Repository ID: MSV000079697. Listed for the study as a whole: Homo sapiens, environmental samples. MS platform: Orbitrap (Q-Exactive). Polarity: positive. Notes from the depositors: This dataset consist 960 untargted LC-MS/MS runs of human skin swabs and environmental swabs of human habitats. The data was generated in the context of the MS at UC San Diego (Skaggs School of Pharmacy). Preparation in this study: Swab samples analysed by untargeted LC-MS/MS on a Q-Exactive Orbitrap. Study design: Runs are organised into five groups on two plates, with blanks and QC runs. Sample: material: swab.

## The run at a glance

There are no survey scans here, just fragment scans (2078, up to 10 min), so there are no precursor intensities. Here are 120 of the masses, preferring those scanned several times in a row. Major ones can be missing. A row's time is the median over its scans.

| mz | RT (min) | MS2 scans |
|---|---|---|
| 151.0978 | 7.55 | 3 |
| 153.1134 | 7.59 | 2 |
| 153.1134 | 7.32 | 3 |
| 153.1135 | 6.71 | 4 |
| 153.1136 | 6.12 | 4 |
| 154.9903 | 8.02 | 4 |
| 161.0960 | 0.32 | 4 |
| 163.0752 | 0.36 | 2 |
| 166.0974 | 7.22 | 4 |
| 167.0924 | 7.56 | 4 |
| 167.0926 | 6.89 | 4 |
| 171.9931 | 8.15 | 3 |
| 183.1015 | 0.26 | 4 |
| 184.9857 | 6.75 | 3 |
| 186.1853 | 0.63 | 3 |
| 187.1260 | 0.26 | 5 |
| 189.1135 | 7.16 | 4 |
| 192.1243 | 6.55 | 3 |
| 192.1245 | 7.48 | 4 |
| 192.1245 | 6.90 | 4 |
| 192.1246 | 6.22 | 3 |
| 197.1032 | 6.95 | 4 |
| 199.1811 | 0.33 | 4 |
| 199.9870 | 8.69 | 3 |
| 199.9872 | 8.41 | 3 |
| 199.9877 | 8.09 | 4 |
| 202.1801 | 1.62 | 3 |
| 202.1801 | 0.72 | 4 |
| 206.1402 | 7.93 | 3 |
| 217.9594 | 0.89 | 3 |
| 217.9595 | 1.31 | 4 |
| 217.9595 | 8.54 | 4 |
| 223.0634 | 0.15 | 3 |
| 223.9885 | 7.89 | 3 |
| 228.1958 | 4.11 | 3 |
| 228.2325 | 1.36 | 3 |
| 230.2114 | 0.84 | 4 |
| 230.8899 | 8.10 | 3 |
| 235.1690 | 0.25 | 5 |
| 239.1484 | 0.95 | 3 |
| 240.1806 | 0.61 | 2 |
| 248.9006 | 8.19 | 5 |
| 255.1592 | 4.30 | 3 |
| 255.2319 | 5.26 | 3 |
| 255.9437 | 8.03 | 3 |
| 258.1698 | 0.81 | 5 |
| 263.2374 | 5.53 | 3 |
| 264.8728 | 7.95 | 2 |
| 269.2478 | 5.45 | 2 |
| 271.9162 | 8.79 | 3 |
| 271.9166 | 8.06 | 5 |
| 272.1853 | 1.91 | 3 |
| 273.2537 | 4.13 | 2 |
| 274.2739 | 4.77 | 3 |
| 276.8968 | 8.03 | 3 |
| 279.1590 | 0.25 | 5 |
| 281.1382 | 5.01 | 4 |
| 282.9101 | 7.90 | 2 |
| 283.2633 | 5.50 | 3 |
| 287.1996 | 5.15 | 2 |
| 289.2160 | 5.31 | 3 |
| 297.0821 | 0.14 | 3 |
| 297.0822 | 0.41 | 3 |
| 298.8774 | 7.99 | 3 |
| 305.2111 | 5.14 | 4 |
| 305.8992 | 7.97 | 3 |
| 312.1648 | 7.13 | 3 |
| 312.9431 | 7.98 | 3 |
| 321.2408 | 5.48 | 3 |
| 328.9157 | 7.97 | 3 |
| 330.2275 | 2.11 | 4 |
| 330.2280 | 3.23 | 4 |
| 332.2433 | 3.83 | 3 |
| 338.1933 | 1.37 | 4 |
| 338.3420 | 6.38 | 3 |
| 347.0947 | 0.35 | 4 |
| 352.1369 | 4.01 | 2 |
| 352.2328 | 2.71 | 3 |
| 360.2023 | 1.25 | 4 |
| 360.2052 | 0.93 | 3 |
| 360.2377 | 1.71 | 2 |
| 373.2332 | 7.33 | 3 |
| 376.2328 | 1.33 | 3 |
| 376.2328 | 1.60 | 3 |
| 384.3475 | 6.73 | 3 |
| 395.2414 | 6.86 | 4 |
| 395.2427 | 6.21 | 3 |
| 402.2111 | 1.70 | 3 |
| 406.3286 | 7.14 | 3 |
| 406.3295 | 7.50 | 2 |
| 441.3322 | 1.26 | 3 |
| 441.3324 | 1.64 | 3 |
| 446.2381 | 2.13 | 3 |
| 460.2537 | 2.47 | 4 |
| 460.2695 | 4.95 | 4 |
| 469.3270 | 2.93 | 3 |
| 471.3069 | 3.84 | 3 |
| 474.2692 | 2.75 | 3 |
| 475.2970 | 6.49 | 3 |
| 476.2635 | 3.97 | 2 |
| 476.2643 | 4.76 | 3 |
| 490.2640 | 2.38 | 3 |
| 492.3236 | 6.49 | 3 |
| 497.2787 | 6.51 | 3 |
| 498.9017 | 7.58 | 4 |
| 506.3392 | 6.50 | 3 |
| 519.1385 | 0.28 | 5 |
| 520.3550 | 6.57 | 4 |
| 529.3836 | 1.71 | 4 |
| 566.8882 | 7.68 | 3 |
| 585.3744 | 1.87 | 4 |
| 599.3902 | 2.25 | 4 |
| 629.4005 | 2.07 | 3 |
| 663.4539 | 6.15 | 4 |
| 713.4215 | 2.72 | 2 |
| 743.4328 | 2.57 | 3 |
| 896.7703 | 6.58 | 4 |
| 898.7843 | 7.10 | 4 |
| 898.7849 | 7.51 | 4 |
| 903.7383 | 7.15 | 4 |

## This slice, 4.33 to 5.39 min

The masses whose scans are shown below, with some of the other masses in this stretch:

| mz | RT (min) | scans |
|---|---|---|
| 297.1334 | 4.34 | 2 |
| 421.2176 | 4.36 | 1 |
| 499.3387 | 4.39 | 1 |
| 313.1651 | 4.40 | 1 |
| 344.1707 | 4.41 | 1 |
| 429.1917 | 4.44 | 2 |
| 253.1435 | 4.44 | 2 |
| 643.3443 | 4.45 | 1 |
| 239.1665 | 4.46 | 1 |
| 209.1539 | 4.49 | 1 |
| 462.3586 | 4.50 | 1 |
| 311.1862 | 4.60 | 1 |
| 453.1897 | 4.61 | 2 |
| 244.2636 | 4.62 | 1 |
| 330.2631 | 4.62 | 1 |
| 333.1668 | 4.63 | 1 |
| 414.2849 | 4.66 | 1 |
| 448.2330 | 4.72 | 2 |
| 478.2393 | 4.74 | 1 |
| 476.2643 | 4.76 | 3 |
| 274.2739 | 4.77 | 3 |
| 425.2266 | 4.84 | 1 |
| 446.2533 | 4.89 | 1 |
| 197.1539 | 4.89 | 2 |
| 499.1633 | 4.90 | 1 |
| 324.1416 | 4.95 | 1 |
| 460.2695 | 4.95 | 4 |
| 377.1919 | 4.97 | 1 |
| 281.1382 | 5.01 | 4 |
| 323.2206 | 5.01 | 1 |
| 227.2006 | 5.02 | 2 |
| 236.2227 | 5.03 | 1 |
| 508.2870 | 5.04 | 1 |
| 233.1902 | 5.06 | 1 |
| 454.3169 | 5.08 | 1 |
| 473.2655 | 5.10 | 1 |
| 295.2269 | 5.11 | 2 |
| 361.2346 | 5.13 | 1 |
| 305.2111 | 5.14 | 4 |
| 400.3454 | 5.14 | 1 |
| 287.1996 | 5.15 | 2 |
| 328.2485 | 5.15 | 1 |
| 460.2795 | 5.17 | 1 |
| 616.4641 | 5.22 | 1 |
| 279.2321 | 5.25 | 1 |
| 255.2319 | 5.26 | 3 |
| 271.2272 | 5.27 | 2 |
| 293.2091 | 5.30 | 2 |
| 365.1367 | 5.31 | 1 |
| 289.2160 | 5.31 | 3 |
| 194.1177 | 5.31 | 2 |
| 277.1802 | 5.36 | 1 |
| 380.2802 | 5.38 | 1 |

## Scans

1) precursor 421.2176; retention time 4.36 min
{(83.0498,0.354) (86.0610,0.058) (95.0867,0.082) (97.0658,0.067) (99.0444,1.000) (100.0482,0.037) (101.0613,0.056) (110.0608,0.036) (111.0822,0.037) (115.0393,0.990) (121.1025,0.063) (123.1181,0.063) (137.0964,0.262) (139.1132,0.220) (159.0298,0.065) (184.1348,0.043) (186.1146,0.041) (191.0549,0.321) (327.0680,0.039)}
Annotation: By mass alone: 115.0393 C5H7O3+, 99.0444 C5H7O2+, 97.0658 C6H9O+, 95.0867 C7H11+, 86.0610 C4H8NO+, 83.0498 C5H7O+. Formula candidates: C18H33N2O9+, score 0.46. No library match.

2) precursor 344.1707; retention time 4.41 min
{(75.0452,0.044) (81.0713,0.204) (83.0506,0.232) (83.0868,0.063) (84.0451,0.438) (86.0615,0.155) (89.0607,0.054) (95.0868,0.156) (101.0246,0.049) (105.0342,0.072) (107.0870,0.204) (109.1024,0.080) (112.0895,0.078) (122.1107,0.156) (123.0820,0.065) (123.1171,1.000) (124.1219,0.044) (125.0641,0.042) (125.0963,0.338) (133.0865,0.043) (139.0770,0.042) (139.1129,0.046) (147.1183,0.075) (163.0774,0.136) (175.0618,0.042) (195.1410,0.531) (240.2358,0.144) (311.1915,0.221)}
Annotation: By mass alone: 109.1024 C8H13+, 89.0607 C4H9O2+, 84.0451 C4H6NO+. Possible markers: 84.0451 (glutamate or glutamine fragment). Formula: undetermined. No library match.

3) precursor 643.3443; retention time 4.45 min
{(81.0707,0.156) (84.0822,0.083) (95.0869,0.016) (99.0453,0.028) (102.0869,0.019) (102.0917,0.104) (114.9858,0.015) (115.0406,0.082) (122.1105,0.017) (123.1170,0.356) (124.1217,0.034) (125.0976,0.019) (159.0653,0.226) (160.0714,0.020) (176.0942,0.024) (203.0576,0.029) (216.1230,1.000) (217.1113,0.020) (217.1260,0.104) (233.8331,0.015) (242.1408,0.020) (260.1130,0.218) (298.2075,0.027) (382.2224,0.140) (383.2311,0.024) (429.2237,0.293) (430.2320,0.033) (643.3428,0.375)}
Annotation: By mass alone: 102.0917 C5H12NO+, 81.0707 C6H9+. Formula: undetermined. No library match.

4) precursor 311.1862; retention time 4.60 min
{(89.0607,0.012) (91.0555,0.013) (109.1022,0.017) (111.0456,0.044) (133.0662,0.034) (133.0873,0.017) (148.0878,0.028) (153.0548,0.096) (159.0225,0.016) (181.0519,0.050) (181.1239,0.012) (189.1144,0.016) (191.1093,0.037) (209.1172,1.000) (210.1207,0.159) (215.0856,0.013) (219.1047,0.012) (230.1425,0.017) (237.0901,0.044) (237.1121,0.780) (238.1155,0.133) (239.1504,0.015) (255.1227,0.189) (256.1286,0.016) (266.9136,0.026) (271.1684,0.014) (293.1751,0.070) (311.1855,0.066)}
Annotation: Likely formula C17H26O5 ([M+H]+, ion C17H27O5+).
Fragment ions: m/z 153.0548 C8H9O3+; m/z 209.1172 C12H17O3+; m/z 237.1121 C13H17O4+ (C4H10O lost); m/z 255.1227 C13H19O5+ (C4H8 lost); m/z 293.1751 C17H25O4+ (H2O lost); m/z 311.1855 C17H27O5+ (precursor)

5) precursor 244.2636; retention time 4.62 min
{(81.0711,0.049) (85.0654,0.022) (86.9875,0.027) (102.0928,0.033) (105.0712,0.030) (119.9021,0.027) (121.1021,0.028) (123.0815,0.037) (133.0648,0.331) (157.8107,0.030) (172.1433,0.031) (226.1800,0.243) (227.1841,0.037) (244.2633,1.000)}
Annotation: Tentative composition C15H34NO+. This scan alone may not settle the call.

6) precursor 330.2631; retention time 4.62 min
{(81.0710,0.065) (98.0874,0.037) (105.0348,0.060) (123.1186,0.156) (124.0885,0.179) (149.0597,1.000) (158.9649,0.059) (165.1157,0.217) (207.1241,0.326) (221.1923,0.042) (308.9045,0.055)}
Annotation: Tentative composition C18H36NO4+. This scan alone may not settle the call.
Fragment ions: m/z 81.0710 C6H9+; m/z 105.0348 C7H5O+; m/z 149.0597 C9H9O2+; m/z 165.1157 C10H15NO+•
Candidates for C18H35NO4 [M+H]+, with the chance of each: CCCCCCCCCCCCNC(C(=O)O)C(C)OC(C)=O: 0.18; 3-[2-carboxyethyl(dodecyl)amino]propanoic acid, CCCCCCCCCCCCN(CCC(=O)O)CCC(=O)O: 0.07; something else: 0.75

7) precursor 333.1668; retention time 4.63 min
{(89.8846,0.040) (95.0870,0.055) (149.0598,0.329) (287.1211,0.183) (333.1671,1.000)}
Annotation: Appears at about the same time as scan 4, and together they fit one molecule, C17H26O5, as [M+H]+ there and [M+Na]+ here. So this ion is probably C17H26NaO5+.
Fragment ions: m/z 149.0598 C9H9O2+; m/z 333.1671 C17H26NaO5+ (precursor)

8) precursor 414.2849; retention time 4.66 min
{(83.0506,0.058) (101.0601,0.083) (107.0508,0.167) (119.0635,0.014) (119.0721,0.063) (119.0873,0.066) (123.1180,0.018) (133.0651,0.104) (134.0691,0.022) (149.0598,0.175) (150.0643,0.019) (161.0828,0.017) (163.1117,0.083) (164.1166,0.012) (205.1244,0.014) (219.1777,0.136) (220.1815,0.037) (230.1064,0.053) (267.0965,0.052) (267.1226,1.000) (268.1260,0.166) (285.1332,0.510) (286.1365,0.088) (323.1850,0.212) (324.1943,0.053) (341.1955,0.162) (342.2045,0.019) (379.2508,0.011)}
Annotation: Tentative composition C22H40NO6+. This scan alone may not settle the call. Much of the strong signal is not assigned to this ion.

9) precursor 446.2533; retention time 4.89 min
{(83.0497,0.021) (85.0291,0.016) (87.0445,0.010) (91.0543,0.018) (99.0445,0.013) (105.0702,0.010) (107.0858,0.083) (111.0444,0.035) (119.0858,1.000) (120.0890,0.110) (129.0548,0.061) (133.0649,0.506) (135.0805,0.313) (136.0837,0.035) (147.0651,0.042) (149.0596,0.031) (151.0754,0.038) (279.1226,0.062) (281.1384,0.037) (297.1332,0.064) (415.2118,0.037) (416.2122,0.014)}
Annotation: Likely formula C25H32O6 ([M+NH4]+, ion C25H36NO6+).
Fragment ions: m/z 107.0858 C8H11+; m/z 119.0858 C9H11+; m/z 129.0548 C6H9O3+; m/z 133.0649 C9H9O+; m/z 135.0805 C9H11O+; m/z 147.0651 C6H11O4+; m/z 279.1226 C15H19O5+; m/z 297.1332 C15H21O6+
Candidates for C25H32O6 [M+NH4]+, with the chance of each: Cc1ccc(C2OC(C(O)CO)C3OC(c4ccc(C)c(C)c4)OC(C)C3O2)cc1C: 0.13; Cc1ccc(C2OC3COC(c4ccc(C(C)C)cc4)OC3C(C(O)CO)O2)cc1C: 0.09; Cc1ccc(C2OCC3OC(c4ccc(C(C)C)cc4)OC(C(O)CO)C3O2)cc1C: 0.05; something else: 0.73

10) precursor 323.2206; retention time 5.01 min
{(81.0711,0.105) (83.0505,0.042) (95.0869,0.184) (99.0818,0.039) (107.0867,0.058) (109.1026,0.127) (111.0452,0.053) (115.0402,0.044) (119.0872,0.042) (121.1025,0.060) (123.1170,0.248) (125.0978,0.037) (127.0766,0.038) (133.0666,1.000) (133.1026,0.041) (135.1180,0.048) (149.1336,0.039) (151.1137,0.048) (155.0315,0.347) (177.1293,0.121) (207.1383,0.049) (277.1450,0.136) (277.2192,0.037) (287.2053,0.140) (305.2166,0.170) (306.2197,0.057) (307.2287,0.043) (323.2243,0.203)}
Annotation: Composition C19H31O4+; not identified further. This scan alone may not settle the call. Much of the strong signal is not assigned to this ion.

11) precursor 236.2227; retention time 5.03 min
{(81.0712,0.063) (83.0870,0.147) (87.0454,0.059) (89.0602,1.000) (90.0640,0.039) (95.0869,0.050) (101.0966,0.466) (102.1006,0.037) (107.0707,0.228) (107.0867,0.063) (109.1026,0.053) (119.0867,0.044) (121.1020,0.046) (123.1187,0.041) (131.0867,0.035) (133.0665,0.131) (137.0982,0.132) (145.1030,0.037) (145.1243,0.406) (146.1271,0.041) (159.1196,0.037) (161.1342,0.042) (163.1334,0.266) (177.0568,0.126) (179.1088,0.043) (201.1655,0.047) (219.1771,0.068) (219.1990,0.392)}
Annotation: [M+NH4]+ of C12H26O3; best candidate, uncertain: 1-[2-(2-butoxyethoxy)ethoxy]butane, CCCCOCCOCCOCCCC. This scan alone may not settle the call.
Fragment ions: m/z 101.0966 C6H13O+; m/z 107.0707 C4H11O3+; m/z 107.0867 C8H11+; m/z 121.1020 C9H13+; m/z 163.1334 C8H19O3+ (C4H11N lost)
Candidates for C12H26O3 [M+NH4]+, with the chance of each: 1-[2-(2-butoxyethoxy)ethoxy]butane, CCCCOCCOCCOCCCC: 0.65; something else: 0.35

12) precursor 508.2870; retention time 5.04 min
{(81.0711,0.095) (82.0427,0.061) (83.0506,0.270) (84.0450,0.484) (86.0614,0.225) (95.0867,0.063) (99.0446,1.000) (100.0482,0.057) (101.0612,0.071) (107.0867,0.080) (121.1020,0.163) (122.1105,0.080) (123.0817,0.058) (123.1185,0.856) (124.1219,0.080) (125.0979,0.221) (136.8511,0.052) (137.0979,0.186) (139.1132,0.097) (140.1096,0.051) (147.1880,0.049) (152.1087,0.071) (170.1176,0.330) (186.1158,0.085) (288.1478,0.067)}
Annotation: By mass alone: 121.1020 C9H13+, 107.0867 C8H11+, 99.0446 C5H7O2+, 95.0867 C7H11+, 84.0450 C4H6NO+. Possible markers: 84.0450 (glutamate or glutamine fragment). Formula: undetermined. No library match.

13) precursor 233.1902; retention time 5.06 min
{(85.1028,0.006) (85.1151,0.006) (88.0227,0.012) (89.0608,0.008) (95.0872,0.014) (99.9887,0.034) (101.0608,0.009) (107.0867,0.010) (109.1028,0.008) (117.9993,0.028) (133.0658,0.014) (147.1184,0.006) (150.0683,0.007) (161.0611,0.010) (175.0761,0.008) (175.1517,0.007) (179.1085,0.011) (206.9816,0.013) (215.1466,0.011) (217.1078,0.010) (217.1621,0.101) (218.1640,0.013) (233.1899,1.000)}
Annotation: Tentative composition C16H25O+. This scan alone may not settle the call.

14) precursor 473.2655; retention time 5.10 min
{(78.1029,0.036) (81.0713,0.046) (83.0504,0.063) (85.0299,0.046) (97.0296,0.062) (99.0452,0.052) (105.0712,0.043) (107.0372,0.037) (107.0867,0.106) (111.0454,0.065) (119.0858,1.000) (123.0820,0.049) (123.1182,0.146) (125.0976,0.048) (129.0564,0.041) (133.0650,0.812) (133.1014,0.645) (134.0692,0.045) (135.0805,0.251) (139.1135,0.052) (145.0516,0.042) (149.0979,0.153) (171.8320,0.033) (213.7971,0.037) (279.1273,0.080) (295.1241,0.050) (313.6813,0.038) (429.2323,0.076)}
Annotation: By mass alone: 133.1014 C10H13+, 119.0858 C9H11+, 107.0867 C8H11+, 99.0452 C5H7O2+. Formula: undetermined. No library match.

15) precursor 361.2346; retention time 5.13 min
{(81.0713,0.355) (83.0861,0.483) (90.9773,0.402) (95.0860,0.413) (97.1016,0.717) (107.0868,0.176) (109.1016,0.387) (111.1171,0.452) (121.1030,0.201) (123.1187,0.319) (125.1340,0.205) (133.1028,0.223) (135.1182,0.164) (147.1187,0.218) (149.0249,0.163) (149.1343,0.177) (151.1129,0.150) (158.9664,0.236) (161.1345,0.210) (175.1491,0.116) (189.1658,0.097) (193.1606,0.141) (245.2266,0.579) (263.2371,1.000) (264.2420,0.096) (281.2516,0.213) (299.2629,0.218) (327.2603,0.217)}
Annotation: Likely formula C20H34O4 ([M+Na]+, ion C20H34NaO4+). This ion alone may not settle the call.
Fragment ions: m/z 83.0861 C6H11+; m/z 95.0860 C7H11+; m/z 97.1016 C7H13+; m/z 107.0868 C8H11+; m/z 109.1016 C8H13+; m/z 111.1171 C8H15+; m/z 135.1182 C10H15+; m/z 151.1129 C10H15O+; m/z 175.1491 C13H19+; m/z 245.2266 C18H29+; m/z 263.2371 C18H31O+ (C2H3NaO3 lost)

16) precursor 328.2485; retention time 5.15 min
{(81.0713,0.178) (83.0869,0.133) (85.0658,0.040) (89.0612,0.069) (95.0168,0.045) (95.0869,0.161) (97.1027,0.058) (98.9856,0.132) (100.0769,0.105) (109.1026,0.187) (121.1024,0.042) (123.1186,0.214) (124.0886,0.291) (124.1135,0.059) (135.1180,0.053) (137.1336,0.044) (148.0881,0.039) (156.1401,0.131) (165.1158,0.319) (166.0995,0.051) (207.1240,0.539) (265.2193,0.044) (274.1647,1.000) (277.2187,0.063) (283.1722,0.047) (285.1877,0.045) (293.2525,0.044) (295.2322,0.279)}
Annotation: Tentative composition C18H34NO4+. This ion alone may not settle the call. Much of the strong signal is not assigned to this ion.

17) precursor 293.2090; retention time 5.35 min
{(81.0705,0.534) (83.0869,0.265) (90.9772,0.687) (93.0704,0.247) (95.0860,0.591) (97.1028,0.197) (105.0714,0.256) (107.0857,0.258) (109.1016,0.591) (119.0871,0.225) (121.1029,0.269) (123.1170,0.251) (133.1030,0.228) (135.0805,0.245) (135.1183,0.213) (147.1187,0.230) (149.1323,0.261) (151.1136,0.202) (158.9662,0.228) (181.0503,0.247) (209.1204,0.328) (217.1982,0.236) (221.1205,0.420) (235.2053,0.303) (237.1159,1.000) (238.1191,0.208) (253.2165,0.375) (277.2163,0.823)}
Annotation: By mass alone: 149.1323 C11H17+, 109.1016 C8H13+, 95.0860 C7H11+, 93.0704 C7H9+, 81.0705 C6H9+. Formula: undetermined. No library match.

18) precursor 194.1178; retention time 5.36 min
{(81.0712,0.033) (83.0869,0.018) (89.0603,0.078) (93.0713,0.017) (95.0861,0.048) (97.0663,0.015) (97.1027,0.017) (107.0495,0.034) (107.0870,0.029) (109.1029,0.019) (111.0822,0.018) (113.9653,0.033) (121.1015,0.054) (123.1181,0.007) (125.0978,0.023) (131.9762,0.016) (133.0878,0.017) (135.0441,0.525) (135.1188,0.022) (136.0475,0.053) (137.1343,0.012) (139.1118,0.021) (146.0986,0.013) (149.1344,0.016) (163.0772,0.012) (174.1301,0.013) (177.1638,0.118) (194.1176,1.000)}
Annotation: Composition C11H16NO2+; not identified further. This scan alone may not settle the call.
Fragment ions: m/z 95.0861 C7H11+ (C4H5NO2 lost); m/z 107.0495 C7H7O+ (C4H9NO lost); m/z 121.1015 C9H13+ (C2H3NO2 lost); m/z 135.0441 C8H7O2+ (C3H9N lost); m/z 139.1118 C9H15O+ (C2HNO lost); m/z 194.1176 C11H16NO2+ (precursor)

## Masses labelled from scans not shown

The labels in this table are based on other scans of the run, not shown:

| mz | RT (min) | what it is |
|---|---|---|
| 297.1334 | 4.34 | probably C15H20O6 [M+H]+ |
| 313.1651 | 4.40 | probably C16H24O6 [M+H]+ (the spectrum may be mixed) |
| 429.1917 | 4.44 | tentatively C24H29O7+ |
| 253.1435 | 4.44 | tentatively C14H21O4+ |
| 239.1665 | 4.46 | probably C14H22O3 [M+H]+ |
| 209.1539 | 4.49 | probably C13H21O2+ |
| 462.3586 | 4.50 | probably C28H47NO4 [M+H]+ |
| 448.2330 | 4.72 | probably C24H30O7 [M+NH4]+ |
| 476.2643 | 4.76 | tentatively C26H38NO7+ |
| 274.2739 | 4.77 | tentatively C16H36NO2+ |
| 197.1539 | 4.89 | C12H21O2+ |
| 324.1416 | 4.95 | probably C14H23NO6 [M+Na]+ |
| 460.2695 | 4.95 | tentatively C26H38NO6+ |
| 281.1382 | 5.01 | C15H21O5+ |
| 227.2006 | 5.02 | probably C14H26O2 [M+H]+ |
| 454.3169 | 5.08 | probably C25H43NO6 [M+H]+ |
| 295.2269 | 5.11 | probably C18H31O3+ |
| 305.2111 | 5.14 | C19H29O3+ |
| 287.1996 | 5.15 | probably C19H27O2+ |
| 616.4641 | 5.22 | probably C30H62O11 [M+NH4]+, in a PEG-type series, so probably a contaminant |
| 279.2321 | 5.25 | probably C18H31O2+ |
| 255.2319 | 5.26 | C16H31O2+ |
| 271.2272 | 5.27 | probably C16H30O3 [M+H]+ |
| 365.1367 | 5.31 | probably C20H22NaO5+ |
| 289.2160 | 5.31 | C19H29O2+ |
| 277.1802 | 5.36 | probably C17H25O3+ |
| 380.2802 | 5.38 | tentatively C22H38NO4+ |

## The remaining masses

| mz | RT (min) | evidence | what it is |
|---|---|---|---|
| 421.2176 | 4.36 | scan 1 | no label |
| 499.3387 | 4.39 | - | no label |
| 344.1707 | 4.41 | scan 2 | no label |
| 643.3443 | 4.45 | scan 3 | no label |
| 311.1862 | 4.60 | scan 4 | probably C17H26O5 [M+H]+ |
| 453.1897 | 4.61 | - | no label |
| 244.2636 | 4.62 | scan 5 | tentatively C15H34NO+ |
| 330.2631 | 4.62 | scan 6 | tentatively C18H36NO4+ |
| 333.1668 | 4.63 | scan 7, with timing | probably [M+Na]+ of the molecule that gives 311.1862 (C17H26O5) |
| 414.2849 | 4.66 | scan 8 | tentatively C22H40NO6+ (the spectrum may be mixed) |
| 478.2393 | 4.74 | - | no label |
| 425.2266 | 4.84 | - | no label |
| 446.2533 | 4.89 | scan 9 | probably C25H32O6 [M+NH4]+ |
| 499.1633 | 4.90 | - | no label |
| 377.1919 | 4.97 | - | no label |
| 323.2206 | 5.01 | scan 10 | probably C19H31O4+ (the spectrum may be mixed) |
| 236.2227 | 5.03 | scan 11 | tentatively 1-[2-(2-butoxyethoxy)ethoxy]butane, C12H26O3 [M+NH4]+, usually a lab contaminant |
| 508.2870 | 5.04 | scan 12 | no label |
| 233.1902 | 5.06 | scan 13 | tentatively C16H25O+ |
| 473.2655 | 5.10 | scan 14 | no label |
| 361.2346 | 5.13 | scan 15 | probably C20H34O4 [M+Na]+ |
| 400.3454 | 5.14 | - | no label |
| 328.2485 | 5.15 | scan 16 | tentatively C18H34NO4+ (the spectrum may be mixed) |
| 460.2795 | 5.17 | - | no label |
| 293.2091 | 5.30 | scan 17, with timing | probably [M+Na]+ of the molecule that gives 271.2272 (C16H30O3) |
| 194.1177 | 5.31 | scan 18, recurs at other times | probably C11H16NO2+ (perhaps background, or a peak's tail) |

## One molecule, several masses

- At 4.60 min, 2 masses probably come from one molecule, C17H26O5: 311.1862 [M+H]+ and 333.1668 [M+Na]+.
- At 5.27 min, 2 masses probably come from one molecule, C16H30O3: 271.2272 [M+H]+ and 293.2091 [M+Na]+.